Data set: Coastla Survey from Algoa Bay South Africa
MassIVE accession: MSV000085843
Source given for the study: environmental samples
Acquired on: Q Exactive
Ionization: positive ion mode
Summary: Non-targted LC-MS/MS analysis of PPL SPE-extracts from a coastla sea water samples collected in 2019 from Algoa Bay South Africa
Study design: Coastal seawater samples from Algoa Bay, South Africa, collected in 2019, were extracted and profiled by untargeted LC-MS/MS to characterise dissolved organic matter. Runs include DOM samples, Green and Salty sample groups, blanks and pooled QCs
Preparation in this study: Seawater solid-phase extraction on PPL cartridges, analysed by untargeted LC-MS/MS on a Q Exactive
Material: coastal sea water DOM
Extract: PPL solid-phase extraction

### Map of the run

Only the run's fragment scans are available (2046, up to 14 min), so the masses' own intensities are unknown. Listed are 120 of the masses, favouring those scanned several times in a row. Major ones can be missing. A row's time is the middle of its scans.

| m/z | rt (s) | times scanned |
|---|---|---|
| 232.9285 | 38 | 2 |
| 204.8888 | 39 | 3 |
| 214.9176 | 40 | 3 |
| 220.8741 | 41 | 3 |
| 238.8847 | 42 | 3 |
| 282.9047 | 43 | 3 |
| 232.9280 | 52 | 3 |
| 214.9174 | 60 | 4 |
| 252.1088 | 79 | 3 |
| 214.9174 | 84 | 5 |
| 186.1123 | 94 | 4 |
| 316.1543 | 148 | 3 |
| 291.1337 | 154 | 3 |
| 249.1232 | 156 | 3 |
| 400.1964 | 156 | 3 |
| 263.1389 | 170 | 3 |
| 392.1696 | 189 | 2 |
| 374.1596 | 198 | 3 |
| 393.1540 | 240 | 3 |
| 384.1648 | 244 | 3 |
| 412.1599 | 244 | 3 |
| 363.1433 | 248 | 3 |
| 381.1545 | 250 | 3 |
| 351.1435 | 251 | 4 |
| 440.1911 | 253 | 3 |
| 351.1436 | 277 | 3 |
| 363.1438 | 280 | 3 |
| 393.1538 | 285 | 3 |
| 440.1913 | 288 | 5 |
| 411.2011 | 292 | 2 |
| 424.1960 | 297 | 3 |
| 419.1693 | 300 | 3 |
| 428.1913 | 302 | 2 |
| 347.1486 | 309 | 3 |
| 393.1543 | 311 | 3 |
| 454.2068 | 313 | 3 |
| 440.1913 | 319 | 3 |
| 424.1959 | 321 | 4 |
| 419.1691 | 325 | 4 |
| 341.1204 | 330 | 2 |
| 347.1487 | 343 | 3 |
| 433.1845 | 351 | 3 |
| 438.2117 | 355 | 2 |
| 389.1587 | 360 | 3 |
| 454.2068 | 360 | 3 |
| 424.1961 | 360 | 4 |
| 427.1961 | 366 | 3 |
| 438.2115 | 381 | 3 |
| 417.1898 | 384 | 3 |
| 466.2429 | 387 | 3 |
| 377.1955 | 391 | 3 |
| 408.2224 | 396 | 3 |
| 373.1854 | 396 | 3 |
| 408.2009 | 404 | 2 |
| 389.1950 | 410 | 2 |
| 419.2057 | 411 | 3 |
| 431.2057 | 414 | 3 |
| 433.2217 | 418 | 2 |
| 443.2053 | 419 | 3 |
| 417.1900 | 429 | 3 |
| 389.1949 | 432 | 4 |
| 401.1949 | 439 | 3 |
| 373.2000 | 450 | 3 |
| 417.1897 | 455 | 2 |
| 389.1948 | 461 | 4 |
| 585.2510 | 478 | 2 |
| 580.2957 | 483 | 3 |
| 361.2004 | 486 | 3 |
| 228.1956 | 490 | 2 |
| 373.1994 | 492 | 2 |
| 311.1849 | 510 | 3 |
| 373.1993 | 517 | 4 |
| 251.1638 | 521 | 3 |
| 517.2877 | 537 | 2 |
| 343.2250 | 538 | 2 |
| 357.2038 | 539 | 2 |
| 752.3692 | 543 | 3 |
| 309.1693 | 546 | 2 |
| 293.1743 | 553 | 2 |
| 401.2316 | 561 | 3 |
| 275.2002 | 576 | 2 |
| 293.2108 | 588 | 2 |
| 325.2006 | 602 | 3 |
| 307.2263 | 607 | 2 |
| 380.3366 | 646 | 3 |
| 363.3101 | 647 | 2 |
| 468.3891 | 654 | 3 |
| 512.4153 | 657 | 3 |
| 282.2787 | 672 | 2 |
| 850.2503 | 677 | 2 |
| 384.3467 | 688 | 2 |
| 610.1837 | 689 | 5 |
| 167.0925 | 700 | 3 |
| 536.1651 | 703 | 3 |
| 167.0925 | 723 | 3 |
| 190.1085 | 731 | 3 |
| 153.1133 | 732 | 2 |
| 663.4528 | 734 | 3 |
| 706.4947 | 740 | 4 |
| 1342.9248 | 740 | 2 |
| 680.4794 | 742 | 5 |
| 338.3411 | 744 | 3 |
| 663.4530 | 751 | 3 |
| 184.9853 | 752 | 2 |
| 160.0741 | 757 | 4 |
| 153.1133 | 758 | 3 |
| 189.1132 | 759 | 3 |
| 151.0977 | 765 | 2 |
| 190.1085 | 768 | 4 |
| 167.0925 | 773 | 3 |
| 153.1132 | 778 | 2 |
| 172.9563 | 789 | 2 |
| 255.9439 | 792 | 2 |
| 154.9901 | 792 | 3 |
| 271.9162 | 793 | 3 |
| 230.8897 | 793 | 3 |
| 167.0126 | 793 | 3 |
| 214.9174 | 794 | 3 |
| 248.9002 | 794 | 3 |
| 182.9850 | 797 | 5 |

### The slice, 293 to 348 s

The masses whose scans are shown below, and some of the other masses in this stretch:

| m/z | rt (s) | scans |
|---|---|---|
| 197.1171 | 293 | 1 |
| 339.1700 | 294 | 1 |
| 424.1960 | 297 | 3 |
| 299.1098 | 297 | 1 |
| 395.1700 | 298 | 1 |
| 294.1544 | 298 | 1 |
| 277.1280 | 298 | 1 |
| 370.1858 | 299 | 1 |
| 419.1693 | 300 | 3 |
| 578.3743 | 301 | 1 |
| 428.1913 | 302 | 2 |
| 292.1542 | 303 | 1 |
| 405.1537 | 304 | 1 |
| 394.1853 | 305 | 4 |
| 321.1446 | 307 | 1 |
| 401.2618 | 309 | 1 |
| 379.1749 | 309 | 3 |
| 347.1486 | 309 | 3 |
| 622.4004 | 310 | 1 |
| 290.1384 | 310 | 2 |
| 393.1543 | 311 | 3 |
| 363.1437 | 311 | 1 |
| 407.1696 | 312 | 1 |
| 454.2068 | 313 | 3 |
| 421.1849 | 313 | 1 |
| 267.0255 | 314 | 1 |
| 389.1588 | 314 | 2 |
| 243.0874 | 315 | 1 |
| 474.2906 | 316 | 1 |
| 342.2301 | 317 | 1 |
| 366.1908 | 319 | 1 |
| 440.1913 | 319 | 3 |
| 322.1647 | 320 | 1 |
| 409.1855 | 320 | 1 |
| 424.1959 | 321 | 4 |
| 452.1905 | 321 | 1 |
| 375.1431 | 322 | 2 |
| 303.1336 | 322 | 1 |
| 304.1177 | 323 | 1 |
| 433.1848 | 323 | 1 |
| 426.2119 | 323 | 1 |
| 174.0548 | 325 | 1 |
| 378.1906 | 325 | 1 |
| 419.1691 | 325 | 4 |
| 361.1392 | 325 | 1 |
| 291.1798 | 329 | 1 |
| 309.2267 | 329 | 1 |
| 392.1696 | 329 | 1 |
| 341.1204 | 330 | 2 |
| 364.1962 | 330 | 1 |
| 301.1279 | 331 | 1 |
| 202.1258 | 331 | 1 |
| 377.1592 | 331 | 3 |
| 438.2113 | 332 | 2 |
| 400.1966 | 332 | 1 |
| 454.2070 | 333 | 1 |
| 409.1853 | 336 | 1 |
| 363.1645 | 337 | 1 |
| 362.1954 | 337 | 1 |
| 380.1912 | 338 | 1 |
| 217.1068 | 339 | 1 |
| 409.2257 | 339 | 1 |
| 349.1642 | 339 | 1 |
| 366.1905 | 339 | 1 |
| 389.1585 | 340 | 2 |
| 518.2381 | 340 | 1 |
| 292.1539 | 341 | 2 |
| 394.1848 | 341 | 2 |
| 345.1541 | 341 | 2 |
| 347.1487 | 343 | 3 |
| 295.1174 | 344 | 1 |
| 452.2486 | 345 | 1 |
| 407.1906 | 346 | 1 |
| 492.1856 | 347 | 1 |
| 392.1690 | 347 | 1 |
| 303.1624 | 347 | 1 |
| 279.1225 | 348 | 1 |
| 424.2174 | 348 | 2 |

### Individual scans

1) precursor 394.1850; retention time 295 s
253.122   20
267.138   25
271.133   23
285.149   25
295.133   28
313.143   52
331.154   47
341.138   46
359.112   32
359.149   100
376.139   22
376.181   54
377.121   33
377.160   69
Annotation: Losses from the precursor: NH3 to 377.160, H2O + NH3 to 359.149. No formula scored well. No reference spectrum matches.

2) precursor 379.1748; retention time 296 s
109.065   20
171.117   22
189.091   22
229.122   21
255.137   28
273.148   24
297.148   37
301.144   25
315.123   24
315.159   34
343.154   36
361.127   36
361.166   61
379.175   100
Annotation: Assigned product ions: 361.166 C20H25O6+, 343.154 C20H23O5+, 297.148 C19H21O3+. Likely formula C20H26O7 ([M+H]+, ion C20H27O7+).

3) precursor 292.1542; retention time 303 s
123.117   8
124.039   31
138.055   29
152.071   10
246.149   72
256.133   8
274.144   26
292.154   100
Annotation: Likely formula C16H21NO4 ([M+H]+, ion C16H22NO4+).

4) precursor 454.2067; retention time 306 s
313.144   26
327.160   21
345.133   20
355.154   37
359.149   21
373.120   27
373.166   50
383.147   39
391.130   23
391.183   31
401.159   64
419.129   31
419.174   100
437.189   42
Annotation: Likely formula C22H28O9 ([M+NH4]+, ion C22H32NO9+). Likely class: Prenol lipids.

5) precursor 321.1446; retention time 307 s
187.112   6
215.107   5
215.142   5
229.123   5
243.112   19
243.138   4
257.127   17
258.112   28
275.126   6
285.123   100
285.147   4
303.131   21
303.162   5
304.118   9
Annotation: Composition C16H21N2O5+; not identified further.

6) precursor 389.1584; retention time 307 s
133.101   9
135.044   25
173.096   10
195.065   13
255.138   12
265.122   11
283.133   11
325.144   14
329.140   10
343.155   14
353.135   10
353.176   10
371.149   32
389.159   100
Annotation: Best ion formula, uncertain: C21H25O7+.

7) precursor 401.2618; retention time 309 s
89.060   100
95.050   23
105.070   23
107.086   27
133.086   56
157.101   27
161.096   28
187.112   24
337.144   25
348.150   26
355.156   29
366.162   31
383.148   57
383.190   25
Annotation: Low-mass fragments fit 157.101 C12H13+, 133.086 C6H13O3+, 107.086 C8H11+, 95.050 C6H7O+, 89.060 C4H9O2+. Often a marker: 133.086 (polyethylene glycol unit), 89.060 (polyethylene glycol unit); isomers are possible. No formula scored well. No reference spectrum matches.

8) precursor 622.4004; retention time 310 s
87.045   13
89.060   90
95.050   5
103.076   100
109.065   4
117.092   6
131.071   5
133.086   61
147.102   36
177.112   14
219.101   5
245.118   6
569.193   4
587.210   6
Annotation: Assigned product ions: 133.086 C6H13O3+, 103.076 C5H11O2+, 89.060 C4H9O2+. Tentatively COCCOCCOCCOCCOCCOCCOCCOCCOCCOCCOCCOCCOCCO (C27H56O14, [M+NH4]+). Likely class: Organooxygen compounds.
Structure candidates for C27H56O14 [M+NH4]+, most likely first:
0.63 COCCOCCOCCOCCOCCOCCOCCOCCOCCOCCOCCOCCOCCO
0.37 other

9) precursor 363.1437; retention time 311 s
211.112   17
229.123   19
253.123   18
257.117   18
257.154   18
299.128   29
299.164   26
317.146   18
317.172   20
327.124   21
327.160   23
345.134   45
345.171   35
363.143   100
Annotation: Losses from the precursor: H2O to 345.134, 2 H2O to 327.124, CH2O2 + H2O to 299.128. Assigned product ions: 345.134 C19H21O6+, 327.124 C19H19O5+, 299.128 C18H19O4+, 229.123 C15H17O2+. Likely formula C19H22O7 ([M+H]+, ion C19H23O7+).

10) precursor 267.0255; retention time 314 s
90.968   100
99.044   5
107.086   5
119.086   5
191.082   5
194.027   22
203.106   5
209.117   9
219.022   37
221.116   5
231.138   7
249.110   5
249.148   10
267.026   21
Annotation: Likely formula C11H10N2O2S2 ([M+H]+, ion C11H11N2O2S2+).

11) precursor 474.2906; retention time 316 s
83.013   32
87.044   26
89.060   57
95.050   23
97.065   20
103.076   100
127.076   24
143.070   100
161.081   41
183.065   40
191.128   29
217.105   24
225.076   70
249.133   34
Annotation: Assigned product ions: 225.076 C11H13O5+, 143.070 C7H11O3+, 103.076 C5H11O2+, 89.060 C4H9O2+. Likely formula C20H40O11 ([M+NH4]+, ion C20H44NO11+).

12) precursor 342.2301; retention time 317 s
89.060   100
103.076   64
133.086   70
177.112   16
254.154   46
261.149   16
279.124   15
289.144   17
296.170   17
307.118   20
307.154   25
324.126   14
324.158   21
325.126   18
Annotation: Low-mass fragments fit 133.086 C6H13O3+, 103.076 C5H11O2+, 89.060 C4H9O2+. Often a marker: 133.086 (polyethylene glycol unit), 89.060 (polyethylene glycol unit); isomers are possible. No formula scored well. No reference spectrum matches.

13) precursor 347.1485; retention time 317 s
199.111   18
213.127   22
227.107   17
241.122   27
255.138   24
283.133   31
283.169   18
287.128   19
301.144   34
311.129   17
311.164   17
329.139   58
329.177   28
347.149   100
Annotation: Composition C19H23O6+; not identified further.

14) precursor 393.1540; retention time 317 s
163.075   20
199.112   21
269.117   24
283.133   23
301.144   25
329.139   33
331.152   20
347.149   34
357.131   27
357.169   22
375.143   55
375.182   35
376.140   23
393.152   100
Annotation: Losses from the precursor: CH2O2 to 347.149, CH2O2 + H2O to 329.139. No formula scored well. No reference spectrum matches.

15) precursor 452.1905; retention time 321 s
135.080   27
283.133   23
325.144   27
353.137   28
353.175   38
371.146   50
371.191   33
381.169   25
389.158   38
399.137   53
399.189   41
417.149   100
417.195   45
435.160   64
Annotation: Best ion formula, uncertain: C22H30NO9+. This ion alone may not settle the call.

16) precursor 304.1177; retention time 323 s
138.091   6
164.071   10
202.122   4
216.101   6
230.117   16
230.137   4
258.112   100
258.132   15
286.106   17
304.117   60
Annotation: Losses from the precursor: C2H2O3 to 230.117. Likely formula C16H17NO5 ([M+H]+, ion C16H18NO5+).

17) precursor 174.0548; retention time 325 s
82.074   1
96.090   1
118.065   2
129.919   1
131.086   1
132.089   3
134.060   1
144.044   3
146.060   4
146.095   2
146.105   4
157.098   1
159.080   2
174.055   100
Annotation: Losses from the precursor: CO to 146.060, CH2O to 144.044. Peaks explained: 146.060 C9H8NO+, 144.044 C9H6NO+, 118.065 C8H8N+. Likely formula C10H7NO2 ([M+H]+, ion C10H8NO2+).

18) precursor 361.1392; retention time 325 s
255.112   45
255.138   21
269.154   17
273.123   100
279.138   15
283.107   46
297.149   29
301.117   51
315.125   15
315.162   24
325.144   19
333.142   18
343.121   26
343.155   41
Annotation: No formula scored well. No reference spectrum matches.

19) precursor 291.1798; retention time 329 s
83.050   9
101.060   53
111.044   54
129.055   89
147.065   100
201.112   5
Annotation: Fragments: 147.065 C6H11O4+, 129.055 C6H9O3+, 111.044 C6H7O2+. Likely formula C14H26O6 ([M+H]+, ion C14H27O6+). Likely class: Fatty Acyls.

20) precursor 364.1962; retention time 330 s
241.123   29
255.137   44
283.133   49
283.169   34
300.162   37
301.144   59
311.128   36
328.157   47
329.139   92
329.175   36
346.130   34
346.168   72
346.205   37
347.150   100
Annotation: No formula scored well. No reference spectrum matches.

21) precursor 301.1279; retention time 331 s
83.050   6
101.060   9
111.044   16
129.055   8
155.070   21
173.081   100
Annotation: Likely formula C14H20O7 ([M+H]+, ion C14H21O7+).

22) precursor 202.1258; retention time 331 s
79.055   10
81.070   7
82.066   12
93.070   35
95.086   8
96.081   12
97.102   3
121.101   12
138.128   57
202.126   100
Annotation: Putatively 9-methanesulfinylnonanenitrile (C10H19NOS, [M+H]+): CS(=O)CCCCCCCCC#N. Belongs to Organosulfur compounds > Sulfoxides.

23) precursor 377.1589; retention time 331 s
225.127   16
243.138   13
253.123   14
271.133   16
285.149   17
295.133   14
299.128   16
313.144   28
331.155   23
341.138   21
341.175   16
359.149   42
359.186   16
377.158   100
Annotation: Composition C20H25O7+; not identified further.

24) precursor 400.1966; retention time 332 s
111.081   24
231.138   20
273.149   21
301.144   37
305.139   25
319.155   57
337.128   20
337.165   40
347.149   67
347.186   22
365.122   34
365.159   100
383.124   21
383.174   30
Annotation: Likely formula C19H26O8 ([M+NH4]+, ion C19H30NO8+).

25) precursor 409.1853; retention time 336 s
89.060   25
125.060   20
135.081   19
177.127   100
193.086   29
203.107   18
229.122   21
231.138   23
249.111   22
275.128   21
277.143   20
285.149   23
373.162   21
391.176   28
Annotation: Assigned product ions: 391.176 C21H27O7+, 285.149 C18H21O3+, 231.138 C15H19O2+, 193.086 C11H13O3+, 177.127 C12H17O+, 89.060 C4H9O2+. Likely formula C21H28O8 ([M+H]+, ion C21H29O8+).

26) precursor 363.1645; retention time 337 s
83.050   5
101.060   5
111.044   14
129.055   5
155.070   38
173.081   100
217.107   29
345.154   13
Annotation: Losses from the precursor: H2O to 345.154, C6H10O4 to 217.107. Tentatively O=C(O)CCCCC(=O)OCCOCCOC(=O)CCCCC(=O)O (C16H26O9, [M+H]+). Likely class: Carboxylic acids and derivatives.
Structure candidates for C16H26O9 [M+H]+, most likely first:
0.56 O=C(O)CCCCC(=O)OCCOCCOC(=O)CCCCC(=O)O
0.44 other

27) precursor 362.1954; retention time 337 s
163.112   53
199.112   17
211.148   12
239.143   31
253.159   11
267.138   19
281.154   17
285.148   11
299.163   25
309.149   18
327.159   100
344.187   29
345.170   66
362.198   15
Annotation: Composition C20H28NO5+; not identified further.

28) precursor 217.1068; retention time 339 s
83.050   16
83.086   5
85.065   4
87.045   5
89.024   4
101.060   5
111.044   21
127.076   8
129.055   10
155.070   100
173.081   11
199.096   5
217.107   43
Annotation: Fragment formulas: 173.081 C8H13O4+, 155.070 C8H11O3+, 111.044 C6H7O2+, 83.050 C5H7O+. Composition C10H17O5+; not identified further.

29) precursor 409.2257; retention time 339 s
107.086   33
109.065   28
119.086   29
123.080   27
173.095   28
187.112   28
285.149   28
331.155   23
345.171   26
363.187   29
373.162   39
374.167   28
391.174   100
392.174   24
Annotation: Low-mass fragments fit 123.080 C8H11O+, 119.086 C9H11+, 109.065 C7H9O+, 107.086 C8H11+. No formula scored well. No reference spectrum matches.

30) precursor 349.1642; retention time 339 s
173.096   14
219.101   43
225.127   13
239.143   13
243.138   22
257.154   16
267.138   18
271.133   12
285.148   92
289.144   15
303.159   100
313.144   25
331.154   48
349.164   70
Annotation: Composition C19H25O6+; not identified further.

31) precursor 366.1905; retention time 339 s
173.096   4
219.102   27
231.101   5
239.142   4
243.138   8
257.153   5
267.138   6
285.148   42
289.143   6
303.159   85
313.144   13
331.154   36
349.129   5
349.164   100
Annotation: Fragments: 349.164 C19H25O6+, 303.159 C18H23O4+. Likely formula C19H24O6 ([M+NH4]+, ion C19H28NO6+).

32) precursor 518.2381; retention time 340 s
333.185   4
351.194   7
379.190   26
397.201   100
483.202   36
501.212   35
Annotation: Likely formula C27H32O9 ([M+NH4]+, ion C27H36NO9+).

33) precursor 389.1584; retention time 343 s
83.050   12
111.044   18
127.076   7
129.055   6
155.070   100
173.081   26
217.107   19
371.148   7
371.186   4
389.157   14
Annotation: Composition C21H25O7+; not identified further.

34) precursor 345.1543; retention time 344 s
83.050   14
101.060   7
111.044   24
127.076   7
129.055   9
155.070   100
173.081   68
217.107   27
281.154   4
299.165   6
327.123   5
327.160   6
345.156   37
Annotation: Elutes with scan 26, and the two masses fit one molecule, C16H26O9, as [M+H]+ there and [M+H-H2O]+ here. The ion is then C16H25O8+.

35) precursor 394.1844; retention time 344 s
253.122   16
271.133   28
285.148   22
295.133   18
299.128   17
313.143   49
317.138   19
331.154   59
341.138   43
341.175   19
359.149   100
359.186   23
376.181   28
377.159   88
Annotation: Likely formula C20H24O7 ([M+NH4]+, ion C20H28NO7+).

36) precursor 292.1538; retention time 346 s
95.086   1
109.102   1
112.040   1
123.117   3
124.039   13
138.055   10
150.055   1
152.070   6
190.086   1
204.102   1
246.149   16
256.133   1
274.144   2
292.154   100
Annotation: Likely formula C16H21NO4 ([M+H]+, ion C16H22NO4+).

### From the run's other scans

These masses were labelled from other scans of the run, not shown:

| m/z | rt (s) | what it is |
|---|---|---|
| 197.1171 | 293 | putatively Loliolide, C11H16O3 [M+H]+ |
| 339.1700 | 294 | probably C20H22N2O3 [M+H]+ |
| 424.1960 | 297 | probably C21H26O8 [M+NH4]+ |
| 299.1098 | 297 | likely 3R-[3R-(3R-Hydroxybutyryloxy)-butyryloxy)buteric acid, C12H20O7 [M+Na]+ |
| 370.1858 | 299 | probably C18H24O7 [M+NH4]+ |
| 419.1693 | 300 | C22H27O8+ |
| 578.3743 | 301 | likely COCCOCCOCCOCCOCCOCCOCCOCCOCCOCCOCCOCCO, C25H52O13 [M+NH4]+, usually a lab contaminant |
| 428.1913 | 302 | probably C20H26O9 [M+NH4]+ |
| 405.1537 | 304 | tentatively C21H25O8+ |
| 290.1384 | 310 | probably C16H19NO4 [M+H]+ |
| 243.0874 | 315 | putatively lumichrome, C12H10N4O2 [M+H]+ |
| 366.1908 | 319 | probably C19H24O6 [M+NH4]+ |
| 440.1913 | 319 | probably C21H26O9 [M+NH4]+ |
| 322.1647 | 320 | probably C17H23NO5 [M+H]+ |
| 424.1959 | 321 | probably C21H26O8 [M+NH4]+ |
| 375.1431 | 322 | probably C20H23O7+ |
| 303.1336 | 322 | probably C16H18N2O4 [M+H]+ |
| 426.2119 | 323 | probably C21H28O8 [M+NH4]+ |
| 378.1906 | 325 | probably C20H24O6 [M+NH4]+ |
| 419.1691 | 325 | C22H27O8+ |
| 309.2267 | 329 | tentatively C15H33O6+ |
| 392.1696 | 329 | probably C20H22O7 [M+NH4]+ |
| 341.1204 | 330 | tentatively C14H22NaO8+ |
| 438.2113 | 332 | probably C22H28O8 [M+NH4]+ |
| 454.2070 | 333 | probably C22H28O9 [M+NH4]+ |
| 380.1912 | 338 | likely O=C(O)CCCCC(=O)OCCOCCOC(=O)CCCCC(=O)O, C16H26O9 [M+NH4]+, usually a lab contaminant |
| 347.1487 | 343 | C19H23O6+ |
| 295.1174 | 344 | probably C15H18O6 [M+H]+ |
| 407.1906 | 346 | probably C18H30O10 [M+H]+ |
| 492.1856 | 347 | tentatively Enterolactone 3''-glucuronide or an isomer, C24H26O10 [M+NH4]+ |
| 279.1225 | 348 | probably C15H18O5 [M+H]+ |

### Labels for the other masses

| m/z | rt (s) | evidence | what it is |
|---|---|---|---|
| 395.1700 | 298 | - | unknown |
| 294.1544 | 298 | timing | probably [M+NH4]+ of the molecule that gives 299.1098 (C12H20O7) |
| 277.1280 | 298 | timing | probably [M+H]+ of the molecule that gives 299.1098 (C12H20O7) |
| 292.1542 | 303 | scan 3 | probably C16H21NO4 [M+H]+ |
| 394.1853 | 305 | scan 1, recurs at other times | unknown (perhaps background, or a peak's tail) |
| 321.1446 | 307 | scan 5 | C16H21N2O5+ |
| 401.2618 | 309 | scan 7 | unknown |
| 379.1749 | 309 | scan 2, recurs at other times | probably C20H26O7 [M+H]+ (perhaps background, or a peak's tail) |
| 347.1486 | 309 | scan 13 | C19H23O6+ |
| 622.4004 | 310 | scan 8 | tentatively COCCOCCOCCOCCOCCOCCOCCOCCOCCOCCOCCOCCOCCO, C27H56O14 [M+NH4]+, usually a lab contaminant |
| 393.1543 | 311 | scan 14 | unknown |
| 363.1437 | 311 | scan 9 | probably C19H22O7 [M+H]+ |
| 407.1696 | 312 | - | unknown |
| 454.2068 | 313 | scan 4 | probably C22H28O9 [M+NH4]+ |
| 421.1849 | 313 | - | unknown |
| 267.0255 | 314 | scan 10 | probably C11H10N2O2S2 [M+H]+ |
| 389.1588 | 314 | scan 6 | tentatively C21H25O7+ |
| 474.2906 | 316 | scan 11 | probably C20H40O11 [M+NH4]+ |
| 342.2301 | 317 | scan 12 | unknown |
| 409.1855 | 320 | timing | probably [M+H]+ of the molecule that gives 426.2119 (C21H28O8) |
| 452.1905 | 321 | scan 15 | tentatively C22H30NO9+ |
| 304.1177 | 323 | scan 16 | probably C16H17NO5 [M+H]+ |
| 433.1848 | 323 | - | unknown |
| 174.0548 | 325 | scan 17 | probably C10H7NO2 [M+H]+ |
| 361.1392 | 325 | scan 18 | unknown |
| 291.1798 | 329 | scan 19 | probably C14H26O6 [M+H]+ |
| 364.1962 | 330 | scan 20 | unknown |
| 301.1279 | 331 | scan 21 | probably C14H20O7 [M+H]+ |
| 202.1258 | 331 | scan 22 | putatively 9-methanesulfinylnonanenitrile, C10H19NOS [M+H]+ |
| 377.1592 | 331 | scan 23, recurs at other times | C20H25O7+ (perhaps background, or a peak's tail) |
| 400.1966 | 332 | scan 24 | probably C19H26O8 [M+NH4]+ |
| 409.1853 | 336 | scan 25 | probably C21H28O8 [M+H]+ |
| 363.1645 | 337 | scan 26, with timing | probably [M+H]+ of the molecule that gives 380.1912 (likely O=C(O)CCCCC(=O)OCCOCCOC(=O)CCCCC(=O)O), usually a lab contaminant |
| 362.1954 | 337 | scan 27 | C20H28NO5+ |
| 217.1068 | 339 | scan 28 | C10H17O5+ |
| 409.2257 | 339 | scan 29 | unknown |
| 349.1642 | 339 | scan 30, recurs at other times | C19H25O6+ (perhaps background, or a peak's tail) |
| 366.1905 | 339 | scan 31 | probably C19H24O6 [M+NH4]+ |
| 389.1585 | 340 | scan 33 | C21H25O7+ |
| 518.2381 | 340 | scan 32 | probably C27H32O9 [M+NH4]+ |
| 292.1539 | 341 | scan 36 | probably C16H21NO4 [M+H]+ |
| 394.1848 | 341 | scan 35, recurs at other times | probably C20H24O7 [M+NH4]+ (perhaps background, or a peak's tail) |
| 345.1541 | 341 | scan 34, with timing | probably [M+H-H2O]+ of the molecule that gives 380.1912 (likely O=C(O)CCCCC(=O)OCCOCCOC(=O)CCCCC(=O)O), usually a lab contaminant |
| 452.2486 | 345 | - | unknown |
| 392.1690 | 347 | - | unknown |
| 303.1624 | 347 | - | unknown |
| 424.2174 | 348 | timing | probably [M+NH4]+ of the molecule that gives 407.1906 (C18H30O10) |

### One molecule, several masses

- At 297 s, 3 masses probably come from one molecule, likely 3R-[3R-(3R-Hydroxybutyryloxy)-butyryloxy)buteric acid (C12H20O7): 299.1098 [M+Na]+, 277.1280 [M+H]+ and 294.1544 [M+NH4]+.
- At 323 s, 2 masses probably come from one molecule, C21H28O8: 426.2119 [M+NH4]+ and 409.1855 [M+H]+.
- At 338 s, 3 masses probably come from one molecule, likely O=C(O)CCCCC(=O)OCCOCCOC(=O)CCCCC(=O)O (C16H26O9), usually a lab contaminant: 380.1912 [M+NH4]+, 363.1645 [M+H]+ and 345.1541 [M+H-H2O]+.
- At 346 s, 2 masses probably come from one molecule, C18H30O10: 407.1906 [M+H]+ and 424.2174 [M+NH4]+.